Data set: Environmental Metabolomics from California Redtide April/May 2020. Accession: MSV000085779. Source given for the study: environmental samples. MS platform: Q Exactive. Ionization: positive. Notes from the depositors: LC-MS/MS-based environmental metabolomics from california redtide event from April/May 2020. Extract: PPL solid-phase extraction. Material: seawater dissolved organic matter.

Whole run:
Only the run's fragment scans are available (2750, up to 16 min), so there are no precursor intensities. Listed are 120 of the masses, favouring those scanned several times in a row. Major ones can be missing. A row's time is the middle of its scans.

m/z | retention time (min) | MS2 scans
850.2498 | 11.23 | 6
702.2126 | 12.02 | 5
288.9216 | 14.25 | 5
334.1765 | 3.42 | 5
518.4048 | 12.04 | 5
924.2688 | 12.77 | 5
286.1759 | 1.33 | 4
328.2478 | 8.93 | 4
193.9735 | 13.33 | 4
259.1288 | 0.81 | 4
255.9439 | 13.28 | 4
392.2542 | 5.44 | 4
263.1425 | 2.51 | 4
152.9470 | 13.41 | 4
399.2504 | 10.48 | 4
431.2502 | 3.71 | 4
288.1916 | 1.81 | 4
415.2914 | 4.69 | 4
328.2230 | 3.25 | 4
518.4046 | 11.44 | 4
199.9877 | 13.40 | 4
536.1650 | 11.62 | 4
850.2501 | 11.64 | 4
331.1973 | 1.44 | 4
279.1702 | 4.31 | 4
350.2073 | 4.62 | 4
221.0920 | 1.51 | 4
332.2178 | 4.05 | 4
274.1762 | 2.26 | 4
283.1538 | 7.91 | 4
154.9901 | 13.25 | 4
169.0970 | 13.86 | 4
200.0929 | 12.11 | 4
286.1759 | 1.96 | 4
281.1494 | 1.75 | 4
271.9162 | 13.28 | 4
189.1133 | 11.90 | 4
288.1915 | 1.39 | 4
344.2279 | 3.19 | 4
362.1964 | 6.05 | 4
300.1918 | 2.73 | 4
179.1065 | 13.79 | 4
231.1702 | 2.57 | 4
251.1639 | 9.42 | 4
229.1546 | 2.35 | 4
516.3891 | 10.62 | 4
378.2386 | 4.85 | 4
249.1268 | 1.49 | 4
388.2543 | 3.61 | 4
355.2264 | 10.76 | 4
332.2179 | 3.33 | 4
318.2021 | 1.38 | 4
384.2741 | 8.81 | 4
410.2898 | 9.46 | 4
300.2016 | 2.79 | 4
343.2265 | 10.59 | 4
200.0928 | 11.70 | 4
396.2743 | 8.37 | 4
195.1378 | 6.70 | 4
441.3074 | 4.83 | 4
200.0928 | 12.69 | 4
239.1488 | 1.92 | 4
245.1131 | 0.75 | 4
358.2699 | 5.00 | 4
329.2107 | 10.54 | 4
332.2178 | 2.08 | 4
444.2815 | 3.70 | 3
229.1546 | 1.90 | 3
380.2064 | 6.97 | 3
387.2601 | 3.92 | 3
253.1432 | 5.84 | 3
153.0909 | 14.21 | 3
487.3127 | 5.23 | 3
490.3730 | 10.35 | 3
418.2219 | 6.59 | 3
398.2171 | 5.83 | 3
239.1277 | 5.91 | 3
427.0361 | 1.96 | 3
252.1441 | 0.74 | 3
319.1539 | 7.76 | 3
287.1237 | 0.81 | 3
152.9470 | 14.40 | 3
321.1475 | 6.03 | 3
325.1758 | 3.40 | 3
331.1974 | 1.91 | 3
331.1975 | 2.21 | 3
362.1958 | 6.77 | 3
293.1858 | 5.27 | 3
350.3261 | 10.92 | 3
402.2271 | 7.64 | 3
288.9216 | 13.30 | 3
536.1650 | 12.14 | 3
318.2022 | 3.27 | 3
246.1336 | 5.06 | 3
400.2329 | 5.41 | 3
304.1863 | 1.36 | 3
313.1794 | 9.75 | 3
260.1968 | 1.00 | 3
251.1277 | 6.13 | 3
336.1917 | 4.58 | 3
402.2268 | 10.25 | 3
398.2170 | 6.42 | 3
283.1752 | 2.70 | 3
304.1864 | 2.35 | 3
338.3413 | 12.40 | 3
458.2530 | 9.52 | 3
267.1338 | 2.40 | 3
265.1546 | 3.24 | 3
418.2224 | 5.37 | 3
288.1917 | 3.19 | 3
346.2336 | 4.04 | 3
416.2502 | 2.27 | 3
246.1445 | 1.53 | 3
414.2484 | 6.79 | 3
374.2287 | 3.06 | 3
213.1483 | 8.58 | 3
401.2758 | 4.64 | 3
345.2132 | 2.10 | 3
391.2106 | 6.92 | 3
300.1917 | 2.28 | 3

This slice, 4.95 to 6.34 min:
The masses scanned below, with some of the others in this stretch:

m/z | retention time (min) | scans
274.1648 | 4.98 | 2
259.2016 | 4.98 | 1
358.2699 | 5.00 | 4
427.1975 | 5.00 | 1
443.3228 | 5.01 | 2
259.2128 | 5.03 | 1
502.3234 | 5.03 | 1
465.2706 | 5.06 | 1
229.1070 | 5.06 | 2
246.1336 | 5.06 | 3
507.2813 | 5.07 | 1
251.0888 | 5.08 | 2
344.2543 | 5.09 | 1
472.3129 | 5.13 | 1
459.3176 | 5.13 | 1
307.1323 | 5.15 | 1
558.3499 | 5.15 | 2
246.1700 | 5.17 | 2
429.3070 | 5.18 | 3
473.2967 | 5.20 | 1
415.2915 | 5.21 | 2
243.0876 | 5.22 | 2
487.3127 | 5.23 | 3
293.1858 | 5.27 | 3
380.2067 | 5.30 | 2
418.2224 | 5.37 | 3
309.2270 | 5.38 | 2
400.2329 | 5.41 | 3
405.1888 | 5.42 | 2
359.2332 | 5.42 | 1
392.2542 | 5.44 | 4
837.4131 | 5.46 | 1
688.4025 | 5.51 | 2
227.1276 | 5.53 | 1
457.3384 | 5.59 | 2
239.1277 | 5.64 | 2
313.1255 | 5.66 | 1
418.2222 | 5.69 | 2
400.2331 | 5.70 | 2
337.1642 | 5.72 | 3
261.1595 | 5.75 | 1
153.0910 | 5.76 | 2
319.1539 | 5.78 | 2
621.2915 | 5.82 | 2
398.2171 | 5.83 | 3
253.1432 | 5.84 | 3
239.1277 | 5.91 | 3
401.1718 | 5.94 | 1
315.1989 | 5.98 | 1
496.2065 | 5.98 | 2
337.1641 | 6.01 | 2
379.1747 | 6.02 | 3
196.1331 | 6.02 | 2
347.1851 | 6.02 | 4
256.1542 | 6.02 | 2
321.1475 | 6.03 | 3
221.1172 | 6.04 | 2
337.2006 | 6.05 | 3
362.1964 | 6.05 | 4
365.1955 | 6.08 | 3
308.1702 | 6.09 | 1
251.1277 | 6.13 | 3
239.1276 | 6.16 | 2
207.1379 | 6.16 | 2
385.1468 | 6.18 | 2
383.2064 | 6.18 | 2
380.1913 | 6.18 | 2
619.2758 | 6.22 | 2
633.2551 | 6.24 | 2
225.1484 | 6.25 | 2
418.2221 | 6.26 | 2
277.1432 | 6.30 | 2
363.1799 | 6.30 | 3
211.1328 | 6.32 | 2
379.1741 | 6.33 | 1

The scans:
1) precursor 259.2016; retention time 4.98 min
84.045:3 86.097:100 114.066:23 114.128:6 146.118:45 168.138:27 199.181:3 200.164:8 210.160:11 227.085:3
Ion C13H27N2O3+, likely [M+H]+ of C13H26N2O3; structure open. Class: Carboxylic acids and derivatives.
Annotated peaks: 200.164 C11H22NO2+ (C2H5NO lost); 168.138 C10H18NO+ (C3H9NO2 lost); 146.118 C7H16NO2+ (C6H11NO lost); 114.128 C7H16N+ (C6H11NO3 lost); 86.097 C5H12N+ (C8H15NO3 lost)

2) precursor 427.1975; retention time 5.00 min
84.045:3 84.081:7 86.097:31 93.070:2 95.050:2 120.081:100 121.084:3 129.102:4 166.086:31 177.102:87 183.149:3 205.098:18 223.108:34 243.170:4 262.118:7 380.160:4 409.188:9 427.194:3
Ion C22H27N4O5+, likely [M+H]+ of C22H26N4O5; structure open. Class: Carboxylic acids and derivatives.
Annotated peaks: 427.194 precursor; 409.188 C22H25N4O4+ (H2O lost); 262.118 C13H16N3O3+ (C9H11NO2 lost); 223.108 C11H15N2O3+; 205.098 C11H13N2O2+; 177.102 C10H13N2O+; 166.086 C9H12NO2+; 129.102 C6H13N2O+; 120.081 C8H10N+; 86.097 C5H12N+; 84.081 C5H10N+
Ranked candidates for C22H26N4O5 [M+H]+: PheGlyGlyPhe, NC(Cc1ccccc1)C(=O)NCC(=O)NCC(=O)NC(Cc1ccccc1)C(=O)O, p=12%; NCC(=O)NC(Cc1ccccc1)C(=O)NCC(=O)NC(Cc1ccccc1)C(=O)O (in silico), p=9%; NC(Cc1ccccc1)C(=O)NCC(=O)NC(Cc1ccccc1)C(=O)NCC(=O)O, p=3%; NCC(=O)NC(Cc1ccccc1)C(=O)OC(=O)C(Cc1ccccc1)NC(=O)CN (in silico), p=3%; not listed, p=73%

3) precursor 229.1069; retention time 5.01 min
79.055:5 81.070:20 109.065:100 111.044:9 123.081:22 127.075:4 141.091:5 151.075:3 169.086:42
Ion C11H17O5+, likely [M+H]+ of C11H16O5; structure open.
Annotated peaks: 169.086 C9H13O3+ (C2H4O2 lost); 141.091 C8H13O2+ (C3H4O3 lost); 127.075 C7H11O2+ (C4H6O3 lost); 123.081 C8H11O+ (C3H6O4 lost); 111.044 C6H7O2+ (C5H10O3 lost); 109.065 C7H9O+ (C4H8O4 lost); 81.070 C6H9+ (C5H8O5 lost); 79.055 C6H7+ (C5H10O5 lost)

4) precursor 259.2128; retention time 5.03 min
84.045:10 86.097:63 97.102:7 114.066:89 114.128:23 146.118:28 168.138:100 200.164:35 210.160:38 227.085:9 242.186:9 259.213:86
Ion C12H27N4O2+, likely [M+H]+ of C12H26N4O2; structure open. Class: Carboxylic acids and derivatives.
Annotated peaks: 259.213 precursor; 242.186 C12H24N3O2+ (NH3 lost); 210.160 C11H20N3O+; 200.164 C11H22NO2+ (CH5N3 lost); 168.138 C10H18NO+ (C2H9N3O lost); 146.118 C7H16NO2+ (C5H11N3 lost); 114.128 C7H16N+ (C5H11N3O2 lost); 114.066 C4H8N3O+ (C8H19NO lost); 97.102 C7H13+ (C5H14N4O2 lost); 86.097 C5H12N+ (C7H15N3O2 lost); 84.045 C4H6NO+ (C8H21N3O lost)

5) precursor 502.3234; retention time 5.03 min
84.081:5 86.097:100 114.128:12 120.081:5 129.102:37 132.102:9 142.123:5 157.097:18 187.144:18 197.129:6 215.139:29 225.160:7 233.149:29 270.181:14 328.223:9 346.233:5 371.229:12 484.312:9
Ion C23H44N5O7+, likely [M+H]+ of C23H43N5O7; structure open. Class: Carboxylic acids and derivatives.
Annotated peaks: 484.312 C23H42N5O6+ (H2O lost); 371.229 C17H31N4O5+ (C6H13NO2 lost); 346.233 C16H32N3O5+ (C7H12N2O2 lost); 328.223 C16H30N3O4+ (C7H14N2O3 lost); 270.181 C13H24N3O3+; 233.149 C10H21N2O4+; 225.160 C12H21N2O2+; 215.139 C10H19N2O3+; 197.129 C10H17N2O2+; 187.144 C9H19N2O2+; 157.097 C7H13N2O2+; 142.123 C8H16NO+; 132.102 C6H14NO2+; 129.102 C6H13N2O+; 120.081 C8H10N+; 114.128 C7H16N+; 86.097 C5H12N+; 84.081 C5H10N+

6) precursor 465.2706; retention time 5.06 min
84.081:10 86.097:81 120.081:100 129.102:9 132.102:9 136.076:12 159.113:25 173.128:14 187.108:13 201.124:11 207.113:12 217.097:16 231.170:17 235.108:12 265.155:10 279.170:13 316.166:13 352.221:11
Ion C23H37N4O6+, likely [M+H]+ of C23H36N4O6; structure open. Class: Polypeptides.
Annotated peaks: 316.166 C17H22N3O3+ (C6H15NO3 lost); 279.170 C15H23N2O3+ (C8H14N2O3 lost); 265.155 C14H21N2O3+; 235.108 C12H15N2O3+; 231.170 C11H23N2O3+; 217.097 C12H13N2O2+; 207.113 C11H15N2O2+; 201.124 C9H17N2O3+; 187.108 C8H15N2O3+; 173.128 C8H17N2O2+; 159.113 C7H15N2O2+; 136.076 C8H10NO+; 132.102 C6H14NO2+; 129.102 C6H13N2O+; 120.081 C8H10N+; 86.097 C5H12N+; 84.081 C5H10N+

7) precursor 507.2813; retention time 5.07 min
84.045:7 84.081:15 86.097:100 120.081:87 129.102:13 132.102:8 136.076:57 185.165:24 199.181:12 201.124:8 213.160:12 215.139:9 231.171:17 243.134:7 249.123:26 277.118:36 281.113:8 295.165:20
Ion C25H39N4O7+, likely [M+H]+ of C25H38N4O7; structure open.
Annotated peaks: 295.165 C15H23N2O4+; 281.113 C13H17N2O5+; 277.118 C14H17N2O4+; 249.123 C13H17N2O3+; 243.134 C11H19N2O4+; 231.171 C11H23N2O3+; 215.139 C10H19N2O3+; 213.160 C11H21N2O2+; 201.124 C9H17N2O3+; 199.181 C11H23N2O+; 185.165 C10H21N2O+; 136.076 C8H10NO+; 132.102 C6H14NO2+; 129.102 C6H13N2O+; 120.081 C8H10N+; 86.097 C5H12N+; 84.081 C5H10N+; 84.045 C4H6NO+

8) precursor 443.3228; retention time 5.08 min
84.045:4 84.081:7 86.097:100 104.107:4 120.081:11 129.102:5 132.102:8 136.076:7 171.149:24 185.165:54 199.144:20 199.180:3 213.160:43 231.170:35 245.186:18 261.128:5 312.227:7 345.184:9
Ion C22H43N4O5+, likely [M+H]+ of C22H42N4O5; structure open.
Annotated peaks: 245.186 C12H25N2O3+ (C10H18N2O2 lost); 231.170 C11H23N2O3+; 213.160 C11H21N2O2+; 199.144 C10H19N2O2+; 185.165 C10H21N2O+; 171.149 C9H19N2O+; 136.076 C8H10NO+; 132.102 C6H14NO2+; 129.102 C6H13N2O+; 120.081 C8H10N+; 104.107 C5H14NO+; 86.097 C5H12N+; 84.081 C5H10N+

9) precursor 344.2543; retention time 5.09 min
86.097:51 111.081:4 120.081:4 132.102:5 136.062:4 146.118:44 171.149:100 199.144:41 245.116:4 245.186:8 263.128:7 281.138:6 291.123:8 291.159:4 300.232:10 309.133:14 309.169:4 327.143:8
Ion C17H34N3O4+, likely [M+H]+ of C17H33N3O4; structure open. Class: Polypeptides.
Annotated peaks: 245.186 C12H25N2O3+ (C5H9NO lost); 199.144 C10H19N2O2+ (C7H15NO2 lost); 171.149 C9H19N2O+ (C8H15NO3 lost); 146.118 C7H16NO2+ (C10H18N2O2 lost); 132.102 C6H14NO2+; 120.081 C8H10N+; 111.081 C7H11O+; 86.097 C5H12N+

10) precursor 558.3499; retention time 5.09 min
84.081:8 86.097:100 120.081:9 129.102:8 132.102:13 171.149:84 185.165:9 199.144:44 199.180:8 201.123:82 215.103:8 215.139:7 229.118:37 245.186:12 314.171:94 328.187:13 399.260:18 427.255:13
Ion C26H48N5O8+, likely [M+H]+ of C26H47N5O8; structure open.
Annotated peaks: 427.255 C20H35N4O6+ (C6H13NO2 lost); 399.260 C19H35N4O5+ (C7H13NO3 lost); 328.187 C15H26N3O5+; 314.171 C14H24N3O5+; 245.186 C12H25N2O3+; 229.118 C10H17N2O4+; 215.139 C10H19N2O3+; 215.103 C9H15N2O4+; 201.123 C9H17N2O3+; 199.180 C11H23N2O+; 199.144 C10H19N2O2+; 185.165 C10H21N2O+; 171.149 C9H19N2O+; 132.102 C6H14NO2+; 129.102 C6H13N2O+; 120.081 C8H10N+; 86.097 C5H12N+; 84.081 C5H10N+

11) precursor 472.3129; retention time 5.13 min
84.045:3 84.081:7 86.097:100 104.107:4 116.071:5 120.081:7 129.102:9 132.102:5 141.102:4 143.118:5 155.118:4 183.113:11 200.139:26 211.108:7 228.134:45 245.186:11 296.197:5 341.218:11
Ion C22H42N5O6+, likely [M+H]+ of C22H41N5O6; structure open.
Annotated peaks: 341.218 C16H29N4O4+ (C6H13NO2 lost); 296.197 C15H26N3O3+ (C7H16N2O3 lost); 245.186 C12H25N2O3+; 228.134 C10H18N3O3+; 211.108 C10H15N2O3+; 200.139 C9H18N3O2+; 183.113 C9H15N2O2+; 155.118 C8H15N2O+; 143.118 C7H15N2O+; 141.102 C7H13N2O+; 132.102 C6H14NO2+; 129.102 C6H13N2O+; 120.081 C8H10N+; 116.071 C5H10NO2+; 86.097 C5H12N+; 84.081 C5H10N+

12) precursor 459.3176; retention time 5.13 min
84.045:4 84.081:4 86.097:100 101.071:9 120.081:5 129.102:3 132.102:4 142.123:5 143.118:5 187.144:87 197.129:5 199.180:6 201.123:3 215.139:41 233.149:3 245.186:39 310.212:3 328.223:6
Ion C22H43N4O6+, likely [M+H]+ of C22H42N4O6; structure open.
Annotated peaks: 328.223 C16H30N3O4+ (C6H13NO2 lost); 245.186 C12H25N2O3+; 215.139 C10H19N2O3+; 199.180 C11H23N2O+; 197.129 C10H17N2O2+; 187.144 C9H19N2O2+; 143.118 C7H15N2O+; 142.123 C8H16NO+; 132.102 C6H14NO2+; 120.081 C8H10N+; 101.071 C4H9N2O+; 86.097 C5H12N+; 84.045 C4H6NO+

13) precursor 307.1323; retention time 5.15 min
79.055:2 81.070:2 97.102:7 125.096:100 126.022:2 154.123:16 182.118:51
Ion C12H23N2O5S+, likely [M+H]+ of C12H22N2O5S; structure open. Class: Carboxylic acids and derivatives.
Annotated peaks: 182.118 C10H16NO2+ (C2H7NO3S lost); 154.123 C9H16NO+ (C3H7NO4S lost); 125.096 C8H13O+ (C4H10N2O4S lost); 97.102 C7H13+
Ranked candidates for C12H22N2O5S [M+H]+: CCCCCC=CC(=O)NCC(=O)NCCS(=O)(=O)O (in silico), p=18%; not listed, p=82%

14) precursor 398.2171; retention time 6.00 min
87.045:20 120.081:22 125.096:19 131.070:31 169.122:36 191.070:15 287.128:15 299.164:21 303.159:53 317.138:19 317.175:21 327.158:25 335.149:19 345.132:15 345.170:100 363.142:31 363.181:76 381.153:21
The ion is C20H32NO7+.
Annotated peaks: 363.181 C20H27O6+ (H2O + NH3 lost); 345.170 C20H25O5+ (2 H2O + NH3 lost); 335.149 C18H23O6+; 327.158 C20H23O4+; 317.175 C19H25O4+; 317.138 C18H21O5+; 303.159 C18H23O4+; 299.164 C19H23O3+; 287.128 C17H19O4+; 191.070 C11H11O3+; 169.122 C10H17O2+; 131.070 C6H11O3+; 125.096 C8H13O+; 87.045 C4H7O2+

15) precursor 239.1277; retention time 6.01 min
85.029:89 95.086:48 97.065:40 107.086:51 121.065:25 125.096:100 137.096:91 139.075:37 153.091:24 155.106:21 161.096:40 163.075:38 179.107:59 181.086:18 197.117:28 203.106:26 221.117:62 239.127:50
The ion is C13H19O4+.
Annotated peaks: 239.127 precursor; 221.117 C13H17O3+ (H2O lost); 203.106 C13H15O2+ (2 H2O lost); 197.117 C11H17O3+ (C2H2O lost); 181.086 C10H13O3+ (C3H6O lost); 179.107 C11H15O2+ (C2H4O2 lost); 163.075 C10H11O2+ (C3H8O2 lost); 161.096 C11H13O+ (C2H6O3 lost); 155.106 C9H15O2+ (C4H4O2 lost); 153.091 C9H13O2+ (C4H6O2 lost); 139.075 C8H11O2+ (C5H8O2 lost); 137.096 C9H13O+ (C4H6O3 lost); 125.096 C8H13O+ (C5H6O3 lost); 121.065 C8H9O+ (C5H10O3 lost); 107.086 C8H11+ (C5H8O4 lost); 97.065 C6H9O+ (C7H10O3 lost); 95.086 C7H11+ (C6H8O4 lost); 85.029 C4H5O2+ (C9H14O2 lost)

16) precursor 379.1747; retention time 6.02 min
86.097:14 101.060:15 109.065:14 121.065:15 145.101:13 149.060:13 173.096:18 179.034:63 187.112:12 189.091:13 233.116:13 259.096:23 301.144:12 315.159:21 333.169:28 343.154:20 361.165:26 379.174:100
Precursor ion composition C20H27O7+; no structure assigned.
Annotated peaks: 379.174 precursor; 361.165 C20H25O6+ (H2O lost); 343.154 C20H23O5+ (2 H2O lost); 333.169 C19H25O5+ (CH2O2 lost); 315.159 C19H23O4+ (CH2O2 + H2O lost); 301.144 C18H21O4+ (C2H6O3 lost); 259.096 C15H15O4+ (C5H12O3 lost); 189.091 C12H13O2+ (C8H14O5 lost); 187.112 C13H15O+ (C7H12O6 lost); 179.034 C9H7O4+; 173.096 C12H13O+; 149.060 C9H9O2+; 145.101 C11H13+; 121.065 C8H9O+; 109.065 C7H9O+; 101.060 C5H9O2+

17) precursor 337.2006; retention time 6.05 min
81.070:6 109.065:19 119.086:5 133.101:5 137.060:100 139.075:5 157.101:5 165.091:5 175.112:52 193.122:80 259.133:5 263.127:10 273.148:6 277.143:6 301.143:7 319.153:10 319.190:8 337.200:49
Tentative composition C19H29O5+.
Annotated peaks: 337.200 precursor; 319.190 C19H27O4+ (H2O lost); 277.143 C16H21O4+ (C3H8O lost); 273.148 C17H21O3+; 263.127 C15H19O4+ (C4H10O lost); 259.133 C16H19O3+; 193.122 C12H17O2+ (C7H12O3 lost); 175.112 C12H15O+ (C7H14O4 lost); 165.091 C10H13O2+ (C9H16O3 lost); 157.101 C12H13+ (C7H16O5 lost); 139.075 C8H11O2+ (C11H18O3 lost); 137.060 C8H9O2+; 119.086 C9H11+; 109.065 C7H9O+; 81.070 C6H9+

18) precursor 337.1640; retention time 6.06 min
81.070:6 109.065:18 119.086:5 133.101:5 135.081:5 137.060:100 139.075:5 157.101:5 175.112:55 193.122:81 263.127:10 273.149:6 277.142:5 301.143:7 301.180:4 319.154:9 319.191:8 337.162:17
Ion C18H25O6+, likely [M+H]+ of C18H24O6; structure open.
Annotated peaks: 337.162 precursor; 319.154 C18H23O5+ (H2O lost); 301.143 C18H21O4+ (2 H2O lost); 273.149 C17H21O3+ (CH2O2 + H2O lost); 263.127 C15H19O4+ (C3H6O2 lost); 193.122 C12H17O2+ (C6H8O4 lost); 175.112 C12H15O+ (C6H10O5 lost); 157.101 C12H13+ (C6H12O6 lost); 139.075 C8H11O2+ (C10H14O4 lost); 137.060 C8H9O2+; 135.081 C9H11O+; 119.086 C9H11+; 109.065 C7H9O+; 81.070 C6H9+

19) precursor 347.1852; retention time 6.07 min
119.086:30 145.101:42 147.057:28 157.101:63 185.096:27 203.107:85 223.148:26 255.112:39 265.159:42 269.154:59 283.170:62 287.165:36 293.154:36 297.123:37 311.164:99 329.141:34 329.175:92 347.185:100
The ion is C20H27O5+.
Annotated peaks: 347.185 precursor; 329.175 C20H25O4+ (H2O lost); 311.164 C20H23O3+ (2 H2O lost); 293.154 C20H21O2+ (3 H2O lost); 287.165 C18H23O3+ (C2H4O2 lost); 283.170 C19H23O2+ (CH2O2 + H2O lost); 269.154 C18H21O2+ (C2H6O3 lost); 265.159 C19H21O+; 223.148 C17H19+ (C3H8O5 lost); 203.107 C13H15O2+ (C7H12O3 lost); 185.096 C13H13O+ (C7H14O4 lost); 157.101 C12H13+ (C8H14O5 lost); 145.101 C11H13+; 119.086 C9H11+

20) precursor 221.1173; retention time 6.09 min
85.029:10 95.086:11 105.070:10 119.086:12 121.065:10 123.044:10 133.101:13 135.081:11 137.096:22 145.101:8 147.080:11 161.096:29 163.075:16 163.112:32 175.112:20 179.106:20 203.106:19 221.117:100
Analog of Eremofortin B (CC(C)=C1CC2(C)C(=CC1=O)C1OC1C(O)C2C); mass difference -28.0313, -C2H4. Likely C13H16O3, observed as [M+H]+. The scaffold is a hypothesis.
Annotated peaks: 221.117 precursor; 203.106 C13H15O2+ (H2O lost); 179.106 C11H15O2+ (C2H2O lost); 175.112 C12H15O+ (CH2O2 lost); 163.112 C11H15O+ (C2H2O2 lost); 163.075 C10H11O2+ (C3H6O lost); 161.096 C11H13O+ (C2H4O2 lost); 147.080 C10H11O+ (C3H6O2 lost); 145.101 C11H13+ (C2H4O3 lost); 137.096 C9H13O+ (C4H4O2 lost); 135.081 C9H11O+ (C4H6O2 lost); 123.044 C7H7O2+ (C6H10O lost); 121.065 C8H9O+ (C5H8O2 lost); 119.086 C9H11+ (C4H6O3 lost); 105.070 C8H9+ (C5H8O3 lost); 95.086 C7H11+ (C6H6O3 lost)

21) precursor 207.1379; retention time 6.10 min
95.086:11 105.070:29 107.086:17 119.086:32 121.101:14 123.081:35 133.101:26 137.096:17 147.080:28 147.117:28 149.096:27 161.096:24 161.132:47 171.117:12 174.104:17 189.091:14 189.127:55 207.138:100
The ion is C13H19O2+.
Annotated peaks: 207.138 precursor; 189.127 C13H17O+ (H2O lost); 174.104 C12H14O+•; 171.117 C13H15+ (2 H2O lost); 161.132 C12H17+ (CH2O2 lost); 161.096 C11H13O+ (C2H6O lost); 149.096 C10H13O+ (C3H6O lost); 147.117 C11H15+ (C2H4O2 lost); 147.080 C10H11O+ (C3H8O lost); 137.096 C9H13O+ (C4H6O lost); 123.081 C8H11O+ (C5H8O lost); 119.086 C9H11+ (C4H8O2 lost); 107.086 C8H11+ (C5H8O2 lost); 105.070 C8H9+ (C5H10O2 lost); 95.086 C7H11+ (C6H8O2 lost)

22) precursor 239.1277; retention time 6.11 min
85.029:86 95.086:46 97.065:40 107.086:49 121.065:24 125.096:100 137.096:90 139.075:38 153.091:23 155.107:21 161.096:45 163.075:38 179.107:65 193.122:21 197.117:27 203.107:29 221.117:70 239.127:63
The ion is C13H19O4+.
Annotated peaks: 239.127 precursor; 221.117 C13H17O3+ (H2O lost); 203.107 C13H15O2+ (2 H2O lost); 197.117 C11H17O3+ (C2H2O lost); 193.122 C12H17O2+ (CH2O2 lost); 179.107 C11H15O2+ (C2H4O2 lost); 163.075 C10H11O2+ (C3H8O2 lost); 161.096 C11H13O+ (C2H6O3 lost); 155.107 C9H15O2+ (C4H4O2 lost); 153.091 C9H13O2+ (C4H6O2 lost); 139.075 C8H11O2+ (C5H8O2 lost); 137.096 C9H13O+ (C4H6O3 lost); 125.096 C8H13O+ (C5H6O3 lost); 121.065 C8H9O+ (C5H10O3 lost); 107.086 C8H11+ (C5H8O4 lost); 97.065 C6H9O+ (C7H10O3 lost); 95.086 C7H11+ (C6H8O4 lost); 85.029 C4H5O2+ (C9H14O2 lost)

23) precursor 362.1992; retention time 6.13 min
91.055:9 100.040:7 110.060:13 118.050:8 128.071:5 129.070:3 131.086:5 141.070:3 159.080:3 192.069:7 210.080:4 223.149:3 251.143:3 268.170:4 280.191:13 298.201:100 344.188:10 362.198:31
Best formula C17H31NO5S as [M+H]+; not identified further.
Annotated peaks: 362.198 precursor; 344.188 C17H30NO4S+ (H2O lost); 298.201 C16H28NO4+ (CH4OS lost); 280.191 C16H26NO3+; 192.069 C7H14NO3S+ (C10H18O2 lost); 131.086 C10H11+; 128.071 C6H10NO2+; 118.050 C4H8NO3+; 110.060 C6H8NO+; 100.040 C4H6NO2+; 91.055 C7H7+

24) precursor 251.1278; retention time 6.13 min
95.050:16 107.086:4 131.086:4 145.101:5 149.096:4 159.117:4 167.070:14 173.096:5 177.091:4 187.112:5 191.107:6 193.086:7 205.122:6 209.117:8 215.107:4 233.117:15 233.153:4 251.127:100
Ion C14H19O4+, likely [M+H]+ of C14H18O4; structure open.
Annotated peaks: 251.127 precursor; 233.117 C14H17O3+ (H2O lost); 215.107 C14H15O2+ (2 H2O lost); 209.117 C12H17O3+ (C2H2O lost); 205.122 C13H17O2+ (CH2O2 lost); 193.086 C11H13O3+ (C3H6O lost); 191.107 C12H15O2+ (C2H4O2 lost); 187.112 C13H15O+ (CH2O2 + H2O lost); 177.091 C11H13O2+ (C3H6O2 lost); 173.096 C12H13O+ (C2H6O3 lost); 167.070 C9H11O3+ (C5H8O lost); 159.117 C12H15+ (C2H4O4 lost); 149.096 C10H13O+ (C4H6O3 lost); 145.101 C11H13+ (C3H6O4 lost); 131.086 C10H11+ (C4H8O4 lost); 107.086 C8H11+ (C6H8O4 lost); 95.050 C6H7O+ (C8H12O3 lost)

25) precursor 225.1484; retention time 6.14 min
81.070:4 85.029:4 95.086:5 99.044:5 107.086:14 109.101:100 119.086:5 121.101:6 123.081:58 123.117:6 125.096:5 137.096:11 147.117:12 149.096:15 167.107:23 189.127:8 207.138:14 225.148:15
Ion C13H21O3+, likely [M+H]+ of C13H20O3; structure open.
Annotated peaks: 225.148 precursor; 207.138 C13H19O2+ (H2O lost); 189.127 C13H17O+ (2 H2O lost); 167.107 C10H15O2+ (C3H6O lost); 149.096 C10H13O+ (C3H8O2 lost); 147.117 C11H15+ (C2H6O3 lost); 137.096 C9H13O+ (C4H8O2 lost); 125.096 C8H13O+ (C5H8O2 lost); 123.117 C9H15+ (C4H6O3 lost); 123.081 C8H11O+ (C5H10O2 lost); 119.086 C9H11+ (C4H10O3 lost); 109.101 C8H13+ (C5H8O3 lost); 107.086 C8H11+ (C5H10O3 lost); 99.044 C5H7O2+ (C8H14O lost); 95.086 C7H11+ (C6H10O3 lost); 81.070 C6H9+ (C7H12O3 lost)

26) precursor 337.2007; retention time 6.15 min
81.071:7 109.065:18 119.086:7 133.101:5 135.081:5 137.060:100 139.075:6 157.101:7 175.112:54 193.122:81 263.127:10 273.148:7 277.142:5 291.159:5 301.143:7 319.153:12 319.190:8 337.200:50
Tentative composition C19H29O5+.
Annotated peaks: 337.200 precursor; 319.190 C19H27O4+ (H2O lost); 291.159 C17H23O4+ (C2H6O lost); 273.148 C17H21O3+; 263.127 C15H19O4+ (C4H10O lost); 193.122 C12H17O2+ (C7H12O3 lost); 175.112 C12H15O+ (C7H14O4 lost); 157.101 C12H13+ (C7H16O5 lost); 139.075 C8H11O2+ (C11H18O3 lost); 137.060 C8H9O2+; 135.081 C9H11O+; 119.086 C9H11+; 109.065 C7H9O+; 81.071 C6H9+

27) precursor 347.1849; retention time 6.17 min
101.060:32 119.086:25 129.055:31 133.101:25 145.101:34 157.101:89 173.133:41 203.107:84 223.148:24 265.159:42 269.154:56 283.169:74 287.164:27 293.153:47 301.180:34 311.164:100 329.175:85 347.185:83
The ion is C20H27O5+.
Annotated peaks: 347.185 precursor; 329.175 C20H25O4+ (H2O lost); 311.164 C20H23O3+ (2 H2O lost); 301.180 C19H25O3+ (CH2O2 lost); 293.153 C20H21O2+ (3 H2O lost); 287.164 C18H23O3+ (C2H4O2 lost); 283.169 C19H23O2+ (CH2O2 + H2O lost); 269.154 C18H21O2+ (C2H6O3 lost); 265.159 C19H21O+; 223.148 C17H19+ (C3H8O5 lost); 203.107 C13H15O2+ (C7H12O3 lost); 173.133 C13H17+ (C7H10O5 lost); 157.101 C12H13+ (C8H14O5 lost); 145.101 C11H13+; 129.055 C6H9O3+; 119.086 C9H11+; 101.060 C5H9O2+

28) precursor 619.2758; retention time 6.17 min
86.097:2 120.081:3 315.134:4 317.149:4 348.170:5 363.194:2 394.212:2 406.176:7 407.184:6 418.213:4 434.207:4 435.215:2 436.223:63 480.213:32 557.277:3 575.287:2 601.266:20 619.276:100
Ion C33H39N4O8+, likely [M+H]+ of C33H38N4O8; structure open. Class: Tetrapyrroles and derivatives.
Annotated peaks: 619.276 precursor; 601.266 C33H37N4O7+ (H2O lost); 557.277 C32H37N4O5+ (CH2O3 lost); 480.213 C26H30N3O6+ (C7H9NO2 lost); 436.223 C25H30N3O4+ (C8H9NO4 lost); 434.207 C25H28N3O4+ (C8H11NO4 lost); 418.213 C25H28N3O3+; 407.184 C23H25N3O4+•; 406.176 C23H24N3O4+; 348.170 C21H22N3O2+; 317.149 C17H21N2O4+; 315.134 C17H19N2O4+

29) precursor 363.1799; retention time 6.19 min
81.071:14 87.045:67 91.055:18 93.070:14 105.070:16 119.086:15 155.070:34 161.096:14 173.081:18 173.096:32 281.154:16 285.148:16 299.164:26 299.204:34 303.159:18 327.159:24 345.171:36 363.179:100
Precursor ion composition C20H27O6+; no structure assigned.
Annotated peaks: 363.179 precursor; 345.171 C20H25O5+ (H2O lost); 327.159 C20H23O4+ (2 H2O lost); 303.159 C18H23O4+ (C2H4O2 lost); 299.164 C19H23O3+ (CH2O2 + H2O lost); 285.148 C18H21O3+ (C2H6O3 lost); 281.154 C19H21O2+; 173.096 C12H13O+ (C8H14O5 lost); 173.081 C8H13O4+ (C12H14O2 lost); 161.096 C11H13O+; 155.070 C8H11O3+; 119.086 C9H11+; 105.070 C8H9+; 93.070 C7H9+; 91.055 C7H7+; 87.045 C4H7O2+; 81.071 C6H9+

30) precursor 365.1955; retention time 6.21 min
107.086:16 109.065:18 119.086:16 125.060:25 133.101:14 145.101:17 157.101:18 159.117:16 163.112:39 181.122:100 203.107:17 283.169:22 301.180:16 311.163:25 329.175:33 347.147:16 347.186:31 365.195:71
The ion is C20H29O6+.
Annotated peaks: 365.195 precursor; 347.186 C20H27O5+ (H2O lost); 329.175 C20H25O4+ (2 H2O lost); 301.180 C19H25O3+ (CH2O2 + H2O lost); 283.169 C19H23O2+; 203.107 C13H15O2+ (C7H14O4 lost); 181.122 C11H17O2+ (C9H12O4 lost); 163.112 C11H15O+; 159.117 C12H15+; 157.101 C12H13+; 145.101 C11H13+; 125.060 C7H9O2+; 119.086 C9H11+; 109.065 C7H9O+; 107.086 C8H11+

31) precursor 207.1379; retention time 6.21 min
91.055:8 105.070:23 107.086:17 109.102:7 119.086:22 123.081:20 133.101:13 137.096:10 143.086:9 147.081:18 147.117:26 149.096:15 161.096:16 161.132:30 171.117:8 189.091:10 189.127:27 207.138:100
The ion is C13H19O2+.
Annotated peaks: 207.138 precursor; 189.127 C13H17O+ (H2O lost); 171.117 C13H15+ (2 H2O lost); 161.132 C12H17+ (CH2O2 lost); 161.096 C11H13O+ (C2H6O lost); 149.096 C10H13O+ (C3H6O lost); 147.117 C11H15+ (C2H4O2 lost); 147.081 C10H11O+ (C3H8O lost); 143.086 C11H11+; 137.096 C9H13O+ (C4H6O lost); 123.081 C8H11O+ (C5H8O lost); 119.086 C9H11+ (C4H8O2 lost); 109.102 C8H13+ (C5H6O2 lost); 107.086 C8H11+ (C5H8O2 lost); 105.070 C8H9+ (C5H10O2 lost); 91.055 C7H7+ (C6H12O2 lost)

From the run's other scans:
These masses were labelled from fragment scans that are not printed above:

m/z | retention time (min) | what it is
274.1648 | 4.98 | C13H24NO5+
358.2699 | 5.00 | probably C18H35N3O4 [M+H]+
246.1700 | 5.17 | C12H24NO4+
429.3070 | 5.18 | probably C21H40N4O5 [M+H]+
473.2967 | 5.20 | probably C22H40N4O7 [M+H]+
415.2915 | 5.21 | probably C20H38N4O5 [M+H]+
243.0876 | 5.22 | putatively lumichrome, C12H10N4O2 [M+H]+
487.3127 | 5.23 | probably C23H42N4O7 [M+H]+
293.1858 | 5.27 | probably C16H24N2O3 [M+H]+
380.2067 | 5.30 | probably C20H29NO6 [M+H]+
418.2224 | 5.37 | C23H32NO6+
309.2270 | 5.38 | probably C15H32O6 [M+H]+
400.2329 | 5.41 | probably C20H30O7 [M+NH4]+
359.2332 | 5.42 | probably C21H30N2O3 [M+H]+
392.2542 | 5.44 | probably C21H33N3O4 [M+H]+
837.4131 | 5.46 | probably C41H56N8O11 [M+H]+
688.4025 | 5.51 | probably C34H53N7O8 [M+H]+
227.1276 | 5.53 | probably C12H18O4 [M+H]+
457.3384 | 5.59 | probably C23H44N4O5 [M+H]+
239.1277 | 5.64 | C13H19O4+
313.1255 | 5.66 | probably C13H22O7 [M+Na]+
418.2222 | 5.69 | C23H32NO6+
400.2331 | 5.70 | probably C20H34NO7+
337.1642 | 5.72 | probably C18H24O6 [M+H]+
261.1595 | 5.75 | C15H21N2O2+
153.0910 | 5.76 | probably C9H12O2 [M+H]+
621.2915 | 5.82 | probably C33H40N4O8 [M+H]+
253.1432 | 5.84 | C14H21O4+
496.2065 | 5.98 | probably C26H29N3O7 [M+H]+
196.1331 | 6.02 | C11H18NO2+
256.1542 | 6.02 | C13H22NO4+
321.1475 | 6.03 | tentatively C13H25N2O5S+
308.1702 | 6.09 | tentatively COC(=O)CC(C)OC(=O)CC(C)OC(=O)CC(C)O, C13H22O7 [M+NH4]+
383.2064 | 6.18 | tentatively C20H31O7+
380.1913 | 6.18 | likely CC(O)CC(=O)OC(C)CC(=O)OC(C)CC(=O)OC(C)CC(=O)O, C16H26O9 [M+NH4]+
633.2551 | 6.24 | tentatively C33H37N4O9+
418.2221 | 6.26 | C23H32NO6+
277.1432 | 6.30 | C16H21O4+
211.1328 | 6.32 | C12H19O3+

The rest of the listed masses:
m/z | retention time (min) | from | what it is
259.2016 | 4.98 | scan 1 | probably C13H26N2O3 [M+H]+
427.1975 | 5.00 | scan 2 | probably C22H26N4O5 [M+H]+
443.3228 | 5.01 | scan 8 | probably C22H42N4O5 [M+H]+
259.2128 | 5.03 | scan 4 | probably C12H26N4O2 [M+H]+
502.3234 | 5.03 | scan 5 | probably C23H43N5O7 [M+H]+
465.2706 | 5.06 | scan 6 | probably C23H36N4O6 [M+H]+
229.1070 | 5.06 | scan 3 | probably C11H16O5 [M+H]+
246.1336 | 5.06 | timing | probably [M+NH4]+ of the molecule that gives 229.1070 (C11H16O5)
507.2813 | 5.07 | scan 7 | probably C25H38N4O7 [M+H]+
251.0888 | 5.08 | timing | probably [M+Na]+ of the molecule that gives 229.1070 (C11H16O5)
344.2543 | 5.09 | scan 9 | probably C17H33N3O4 [M+H]+
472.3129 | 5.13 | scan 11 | probably C22H41N5O6 [M+H]+
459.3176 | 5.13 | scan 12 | probably C22H42N4O6 [M+H]+
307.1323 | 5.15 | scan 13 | probably C12H22N2O5S [M+H]+
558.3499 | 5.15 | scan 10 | probably C26H47N5O8 [M+H]+
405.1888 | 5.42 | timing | probably [M+Na]+ of the molecule that gives 400.2329 (C20H30O7)
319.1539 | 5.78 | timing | probably [M+H-H2O]+ of the molecule that gives 337.1642 (C18H24O6)
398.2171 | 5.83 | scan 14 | C20H32NO7+
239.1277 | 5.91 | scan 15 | C13H19O4+
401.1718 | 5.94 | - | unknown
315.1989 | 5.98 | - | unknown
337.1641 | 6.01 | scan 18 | probably C18H24O6 [M+H]+
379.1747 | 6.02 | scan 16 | C20H27O7+
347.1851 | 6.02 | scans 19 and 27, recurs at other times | C20H27O5+ (perhaps background, or a peak's tail)
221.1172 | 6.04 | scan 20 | probably C13H16O3 [M+H]+
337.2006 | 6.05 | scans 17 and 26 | tentatively C19H29O5+
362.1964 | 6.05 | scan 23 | probably C17H31NO5S [M+H]+
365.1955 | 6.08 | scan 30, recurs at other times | C20H29O6+ (perhaps background, or a peak's tail)
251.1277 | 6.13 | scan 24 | probably C14H18O4 [M+H]+
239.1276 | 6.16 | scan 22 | C13H19O4+
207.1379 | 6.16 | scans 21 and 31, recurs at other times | C13H19O2+ (perhaps background, or a peak's tail)
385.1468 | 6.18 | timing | probably [M+Na]+ of the molecule that gives 380.1913 (C16H26O9)
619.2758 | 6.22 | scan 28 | probably C33H38N4O8 [M+H]+
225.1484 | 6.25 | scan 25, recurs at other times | probably C13H20O3 [M+H]+ (perhaps background, or a peak's tail)
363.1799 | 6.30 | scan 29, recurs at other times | C20H27O6+ (perhaps background, or a peak's tail)
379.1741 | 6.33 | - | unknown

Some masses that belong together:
- At 5.06 min, 3 masses probably come from one molecule, C11H16O5: 229.1070 [M+H]+, 251.0888 [M+Na]+ and 246.1336 [M+NH4]+.
- At 5.41 min, 2 masses probably come from one molecule, C20H30O7: 400.2329 [M+NH4]+ and 405.1888 [M+Na]+.
- At 5.72 min, 2 masses probably come from one molecule, C18H24O6: 337.1642 [M+H]+ and 319.1539 [M+H-H2O]+.
- At 6.18 min, 2 masses probably come from one molecule, likely CC(O)CC(=O)OC(C)CC(=O)OC(C)CC(=O)OC(C)CC(=O)O (C16H26O9): 380.1913 [M+NH4]+ and 385.1468 [M+Na]+.